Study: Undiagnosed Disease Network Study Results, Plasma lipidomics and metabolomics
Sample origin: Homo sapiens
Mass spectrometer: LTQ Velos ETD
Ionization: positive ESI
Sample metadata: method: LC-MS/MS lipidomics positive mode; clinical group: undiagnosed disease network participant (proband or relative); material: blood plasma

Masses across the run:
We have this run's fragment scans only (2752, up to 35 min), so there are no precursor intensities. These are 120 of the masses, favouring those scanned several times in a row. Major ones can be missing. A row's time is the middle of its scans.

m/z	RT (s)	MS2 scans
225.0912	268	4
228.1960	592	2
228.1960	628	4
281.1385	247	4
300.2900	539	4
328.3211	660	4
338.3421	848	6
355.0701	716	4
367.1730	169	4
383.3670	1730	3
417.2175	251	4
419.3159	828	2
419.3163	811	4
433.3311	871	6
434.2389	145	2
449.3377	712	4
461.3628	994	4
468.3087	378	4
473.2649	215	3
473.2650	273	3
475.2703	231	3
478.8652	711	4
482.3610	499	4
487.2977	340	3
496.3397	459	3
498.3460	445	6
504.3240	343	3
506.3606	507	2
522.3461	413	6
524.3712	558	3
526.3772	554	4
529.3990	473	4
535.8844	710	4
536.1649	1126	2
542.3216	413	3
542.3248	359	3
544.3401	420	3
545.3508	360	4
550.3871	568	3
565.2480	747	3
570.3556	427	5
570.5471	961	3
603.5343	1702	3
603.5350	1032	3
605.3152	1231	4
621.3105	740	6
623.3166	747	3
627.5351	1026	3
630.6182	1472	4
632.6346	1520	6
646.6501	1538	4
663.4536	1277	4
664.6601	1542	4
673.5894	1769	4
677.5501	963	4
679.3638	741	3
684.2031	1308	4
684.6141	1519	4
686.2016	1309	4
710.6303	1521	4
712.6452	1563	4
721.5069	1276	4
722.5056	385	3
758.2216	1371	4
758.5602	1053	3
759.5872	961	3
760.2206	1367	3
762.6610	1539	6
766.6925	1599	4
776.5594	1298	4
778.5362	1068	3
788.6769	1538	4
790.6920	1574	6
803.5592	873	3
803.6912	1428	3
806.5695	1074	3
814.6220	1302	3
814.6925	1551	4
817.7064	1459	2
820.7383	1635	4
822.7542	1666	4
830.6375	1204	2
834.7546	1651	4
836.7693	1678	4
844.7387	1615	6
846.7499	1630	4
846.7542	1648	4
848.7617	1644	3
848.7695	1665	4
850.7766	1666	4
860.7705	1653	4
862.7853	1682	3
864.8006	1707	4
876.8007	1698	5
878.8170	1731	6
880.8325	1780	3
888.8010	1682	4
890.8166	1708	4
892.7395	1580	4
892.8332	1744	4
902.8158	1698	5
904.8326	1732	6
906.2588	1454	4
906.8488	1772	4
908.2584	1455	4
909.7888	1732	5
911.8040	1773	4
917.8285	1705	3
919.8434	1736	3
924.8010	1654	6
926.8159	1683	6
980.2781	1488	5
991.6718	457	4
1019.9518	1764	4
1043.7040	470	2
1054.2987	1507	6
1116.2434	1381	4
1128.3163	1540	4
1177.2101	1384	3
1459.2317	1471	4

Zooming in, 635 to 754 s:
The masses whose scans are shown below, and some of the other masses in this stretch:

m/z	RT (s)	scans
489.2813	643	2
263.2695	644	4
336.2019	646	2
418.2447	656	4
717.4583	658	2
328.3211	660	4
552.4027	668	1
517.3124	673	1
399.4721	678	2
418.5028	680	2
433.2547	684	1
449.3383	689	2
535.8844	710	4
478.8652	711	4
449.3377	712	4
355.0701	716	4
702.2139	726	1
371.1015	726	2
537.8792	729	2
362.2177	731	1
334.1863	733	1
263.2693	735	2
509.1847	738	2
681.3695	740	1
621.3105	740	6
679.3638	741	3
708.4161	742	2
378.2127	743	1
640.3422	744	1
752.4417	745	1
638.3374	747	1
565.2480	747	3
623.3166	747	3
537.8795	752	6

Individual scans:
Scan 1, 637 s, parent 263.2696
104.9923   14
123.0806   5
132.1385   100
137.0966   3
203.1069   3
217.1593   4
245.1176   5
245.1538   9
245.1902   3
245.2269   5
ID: Tentative composition C14H35N2O2+. (p = 0.74).
Assigned peaks:
  m/z 132.1385 C7H18NO+ (C7H17NO lost)

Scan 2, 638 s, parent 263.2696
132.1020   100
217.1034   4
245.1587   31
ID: Tentative composition C14H35N2O2+. This scan alone may not settle the call. (p = 0.73).
Assigned peaks:
  m/z 132.1020 C6H14NO2+

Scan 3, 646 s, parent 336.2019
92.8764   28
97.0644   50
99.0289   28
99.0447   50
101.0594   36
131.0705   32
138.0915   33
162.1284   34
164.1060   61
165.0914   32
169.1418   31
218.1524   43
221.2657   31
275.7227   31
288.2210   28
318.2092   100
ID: Composition C15H30NO7+; not identified further. This ion alone may not settle the call.

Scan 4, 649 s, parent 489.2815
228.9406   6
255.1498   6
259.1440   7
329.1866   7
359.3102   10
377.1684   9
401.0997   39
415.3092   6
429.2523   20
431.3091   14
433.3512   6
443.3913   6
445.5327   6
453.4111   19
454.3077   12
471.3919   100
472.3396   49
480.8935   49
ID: Tentative composition C26H42NaO7+. This scan alone may not settle the call.

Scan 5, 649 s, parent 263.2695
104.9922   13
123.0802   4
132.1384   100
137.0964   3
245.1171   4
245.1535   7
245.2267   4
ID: Tentative composition C14H35N2O2+. (p = 0.74).
Assigned peaks:
  m/z 132.1384 C7H18NO+ (C7H17NO lost)

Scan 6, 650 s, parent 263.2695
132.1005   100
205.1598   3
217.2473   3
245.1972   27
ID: Tentative composition C14H35N2O2+. This scan alone may not settle the call.

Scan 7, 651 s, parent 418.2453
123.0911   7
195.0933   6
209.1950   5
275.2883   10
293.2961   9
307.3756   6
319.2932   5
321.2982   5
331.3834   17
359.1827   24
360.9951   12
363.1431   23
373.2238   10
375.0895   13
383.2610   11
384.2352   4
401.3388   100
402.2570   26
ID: Precursor loses CH3NO to 373.2238. By mass alone: 123.0911 C7H11N2+.

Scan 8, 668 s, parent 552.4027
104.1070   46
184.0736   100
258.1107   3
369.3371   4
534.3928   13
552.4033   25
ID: Level 3: LPC 20:0 | C28H58NO7P | [M+H]+.
Assigned peaks:
  m/z 104.1070 C5H14NO+
  m/z 184.0736 C5H15NO4P+
  m/z 534.3928 C28H57NO6P+ (H2O lost)
  m/z 552.4033 precursor

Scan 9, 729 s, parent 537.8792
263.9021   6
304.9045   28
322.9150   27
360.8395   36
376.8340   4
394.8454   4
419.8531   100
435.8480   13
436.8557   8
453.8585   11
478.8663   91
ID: Reads as inorganic or metal-containing ion. (p = 0.80)

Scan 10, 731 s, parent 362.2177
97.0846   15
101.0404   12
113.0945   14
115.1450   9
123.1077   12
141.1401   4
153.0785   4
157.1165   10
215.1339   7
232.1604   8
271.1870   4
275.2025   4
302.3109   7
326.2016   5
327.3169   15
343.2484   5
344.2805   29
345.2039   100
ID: Composition C17H32NO7+; not identified further. This scan alone may not settle the call.

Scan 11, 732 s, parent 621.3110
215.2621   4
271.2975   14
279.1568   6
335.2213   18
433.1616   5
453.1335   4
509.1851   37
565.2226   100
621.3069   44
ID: Composition C33H51O7P2+; not identified further. This scan alone may not settle the call.

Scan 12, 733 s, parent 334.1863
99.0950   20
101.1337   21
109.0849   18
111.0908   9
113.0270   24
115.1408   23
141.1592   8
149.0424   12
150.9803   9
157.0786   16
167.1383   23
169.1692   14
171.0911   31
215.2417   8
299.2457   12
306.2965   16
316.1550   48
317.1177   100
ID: Composition C15H28NO7+; not identified further. This scan alone may not settle the call.

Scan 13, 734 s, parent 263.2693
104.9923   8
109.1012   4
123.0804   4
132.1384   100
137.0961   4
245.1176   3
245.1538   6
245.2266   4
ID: Tentative composition C14H35N2O2+. (p = 0.74).
Assigned peaks:
  m/z 132.1384 C7H18NO+ (C7H17NO lost)

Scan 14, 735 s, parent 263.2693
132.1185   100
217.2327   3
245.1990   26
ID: Tentative composition C14H35N2O2+. This scan alone may not settle the call. Some main peaks are unassigned, so the spectrum may be mixed.

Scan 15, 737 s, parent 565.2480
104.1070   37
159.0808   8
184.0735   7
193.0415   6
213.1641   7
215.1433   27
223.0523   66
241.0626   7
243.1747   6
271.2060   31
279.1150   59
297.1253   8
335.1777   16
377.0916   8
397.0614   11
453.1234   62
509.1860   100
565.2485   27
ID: Tentative composition C29H43O7P2+. (p = 0.58).
Assigned peaks:
  m/z 159.0808 C11H11O+
  m/z 213.1641 C16H21+
  m/z 215.1433 C15H19O+
  m/z 223.0523 C11H12O3P+
  m/z 241.0626 C11H14O4P+
  m/z 243.1747 C17H23O+
  m/z 271.2060 C19H27O+
  m/z 279.1150 C15H20O3P+
  m/z 297.1253 C15H22O4P+
  m/z 335.1777 C19H28O3P+
  m/z 377.0916 C15H23O7P2+ (C14H20 lost)
  m/z 397.0614 C17H19O7P2+ (C12H24 lost)
  m/z 453.1234 C21H27O7P2+ (C8H16 lost)
  m/z 509.1860 C25H35O7P2+ (C4H8 lost)
  m/z 565.2485 precursor

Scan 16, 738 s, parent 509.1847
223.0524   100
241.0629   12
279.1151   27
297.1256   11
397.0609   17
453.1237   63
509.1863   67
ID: Reads as metal adduct ion. (p = 0.66)

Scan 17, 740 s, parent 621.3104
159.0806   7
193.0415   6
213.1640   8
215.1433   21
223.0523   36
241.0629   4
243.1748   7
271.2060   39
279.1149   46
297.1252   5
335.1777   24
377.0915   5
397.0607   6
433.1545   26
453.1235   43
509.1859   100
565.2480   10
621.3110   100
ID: C33H51O7P2+; most likely C33H50O7P2 as [M+H]+. No structure assigned. (p = 0.96). Class: Benzene and substituted derivatives.
Assigned peaks:
  m/z 159.0806 C11H11O+
  m/z 213.1640 C16H21+
  m/z 215.1433 C15H19O+
  m/z 223.0523 C11H12O3P+
  m/z 243.1748 C17H23O+
  m/z 271.2060 C19H27O+
  m/z 279.1149 C15H20O3P+
  m/z 297.1252 C15H22O4P+
  m/z 335.1777 C19H28O3P+
  m/z 377.0915 C15H23O7P2+
  m/z 397.0607 C17H19O7P2+
  m/z 433.1545 C19H31O7P2+ (C14H20 lost)
  m/z 453.1235 C21H27O7P2+ (C12H24 lost)
  m/z 509.1859 C25H35O7P2+ (C8H16 lost)
  m/z 565.2480 C29H43O7P2+ (C4H8 lost)
  m/z 621.3110 precursor

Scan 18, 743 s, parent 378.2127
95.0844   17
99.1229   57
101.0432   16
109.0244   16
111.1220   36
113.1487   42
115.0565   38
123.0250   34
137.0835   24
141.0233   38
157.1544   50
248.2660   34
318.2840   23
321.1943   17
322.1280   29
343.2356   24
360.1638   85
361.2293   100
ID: Tentative composition C17H32NO8+. This scan alone may not settle the call.

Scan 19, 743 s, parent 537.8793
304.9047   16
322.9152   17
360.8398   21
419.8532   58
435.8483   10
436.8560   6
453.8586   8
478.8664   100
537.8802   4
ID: Reads as inorganic or metal-containing ion. (p = 0.80)

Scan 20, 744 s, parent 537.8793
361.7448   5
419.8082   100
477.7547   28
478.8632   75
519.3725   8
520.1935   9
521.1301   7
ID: Reads as inorganic or metal-containing ion. (p = 0.80)

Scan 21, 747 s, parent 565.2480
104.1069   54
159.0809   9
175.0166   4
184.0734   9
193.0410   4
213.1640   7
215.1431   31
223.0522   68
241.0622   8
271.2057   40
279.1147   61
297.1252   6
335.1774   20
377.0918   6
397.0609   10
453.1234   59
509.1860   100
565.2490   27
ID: Tentative composition C29H43O7P2+. (p = 0.58).
Assigned peaks:
  m/z 159.0809 C11H11O+
  m/z 213.1640 C16H21+
  m/z 215.1431 C15H19O+
  m/z 223.0522 C11H12O3P+
  m/z 241.0622 C11H14O4P+
  m/z 271.2057 C19H27O+
  m/z 279.1147 C15H20O3P+
  m/z 297.1252 C15H22O4P+
  m/z 335.1774 C19H28O3P+
  m/z 377.0918 C15H23O7P2+ (C14H20 lost)
  m/z 397.0609 C17H19O7P2+ (C12H24 lost)
  m/z 453.1234 C21H27O7P2+ (C8H16 lost)
  m/z 509.1860 C25H35O7P2+ (C4H8 lost)
  m/z 565.2490 precursor

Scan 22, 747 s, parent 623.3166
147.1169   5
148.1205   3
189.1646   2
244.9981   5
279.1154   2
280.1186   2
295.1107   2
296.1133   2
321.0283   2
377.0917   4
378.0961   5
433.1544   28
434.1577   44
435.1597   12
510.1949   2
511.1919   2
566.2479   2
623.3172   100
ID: Tentative composition C33H51O7P2+. What was isolated is the M+2 isotope of that ion.

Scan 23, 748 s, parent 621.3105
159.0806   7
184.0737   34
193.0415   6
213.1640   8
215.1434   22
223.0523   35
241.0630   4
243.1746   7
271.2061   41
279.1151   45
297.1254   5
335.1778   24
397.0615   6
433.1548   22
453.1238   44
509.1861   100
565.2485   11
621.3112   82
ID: Precursor loses C4H8 to 565.2485. Ranked ion formulas (unconfirmed): C33H51O7P2+ 0.22.

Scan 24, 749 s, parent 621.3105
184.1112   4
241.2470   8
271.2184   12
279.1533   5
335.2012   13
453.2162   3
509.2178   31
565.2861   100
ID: C33H51O7P2+; most likely C33H50O7P2 as [M+H]+. No structure assigned. (p = 0.89). Class: Benzene and substituted derivatives. This scan alone may not settle the call.
Ranked candidates for C33H50O7P2 [M+H]+:
  CC(C)(C)c1ccc(OP2OCC3(CO2)COP(=O)(Oc2ccc(C(C)(C)C)cc2C(C)(C)C)OC3)c(C(C)(C)C)c1 (29%)
  CC(C)(C)c1ccc(OP2(=O)OCC3(CO2)COP(=O)(c2ccc(C(C)(C)C)cc2C(C)(C)C)OC3)c(C(C)(C)C)c1 (in silico) (3%)
  something else (68%)
Assigned peaks:
  m/z 335.2012 C23H27O2+
  m/z 565.2861 C30H47O6P2+ (C3H4O lost)

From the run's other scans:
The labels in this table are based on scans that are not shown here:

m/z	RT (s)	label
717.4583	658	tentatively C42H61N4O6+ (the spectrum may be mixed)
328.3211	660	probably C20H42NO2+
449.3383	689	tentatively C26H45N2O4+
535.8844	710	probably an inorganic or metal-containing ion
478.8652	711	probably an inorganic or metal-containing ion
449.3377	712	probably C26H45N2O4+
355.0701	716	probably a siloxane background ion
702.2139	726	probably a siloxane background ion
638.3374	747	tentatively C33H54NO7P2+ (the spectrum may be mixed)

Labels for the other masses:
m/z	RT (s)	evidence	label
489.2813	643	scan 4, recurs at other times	tentatively C26H42NaO7+ (perhaps background, or a peak's tail)
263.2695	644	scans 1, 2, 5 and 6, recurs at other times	tentatively C14H35N2O2+ (perhaps background, or a peak's tail)
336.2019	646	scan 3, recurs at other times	probably C15H30NO7+ (perhaps background, or a peak's tail)
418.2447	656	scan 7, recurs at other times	unassigned (perhaps background, or a peak's tail)
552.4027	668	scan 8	LPC 20:0, C28H58NO7P [M+H]+
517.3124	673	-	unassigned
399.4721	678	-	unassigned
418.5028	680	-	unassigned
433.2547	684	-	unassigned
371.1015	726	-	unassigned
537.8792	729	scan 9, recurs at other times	probably an inorganic or metal-containing ion (perhaps background, or a peak's tail)
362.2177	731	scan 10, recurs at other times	probably C17H32NO7+ (perhaps background, or a peak's tail)
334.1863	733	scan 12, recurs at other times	probably C15H28NO7+ (perhaps background, or a peak's tail)
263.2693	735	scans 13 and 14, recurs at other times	tentatively C14H35N2O2+ (perhaps background, or a peak's tail)
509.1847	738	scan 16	probably a metal adduct ion
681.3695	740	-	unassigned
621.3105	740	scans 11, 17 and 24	probably C33H50O7P2 [M+H]+
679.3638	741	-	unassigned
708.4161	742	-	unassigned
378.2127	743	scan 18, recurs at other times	tentatively C17H32NO8+ (perhaps background, or a peak's tail)
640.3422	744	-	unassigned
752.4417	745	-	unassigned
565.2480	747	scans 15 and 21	tentatively C29H43O7P2+
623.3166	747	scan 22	perhaps an isotope peak of C33H51O7P2+
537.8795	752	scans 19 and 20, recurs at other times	probably an inorganic or metal-containing ion (perhaps background, or a peak's tail)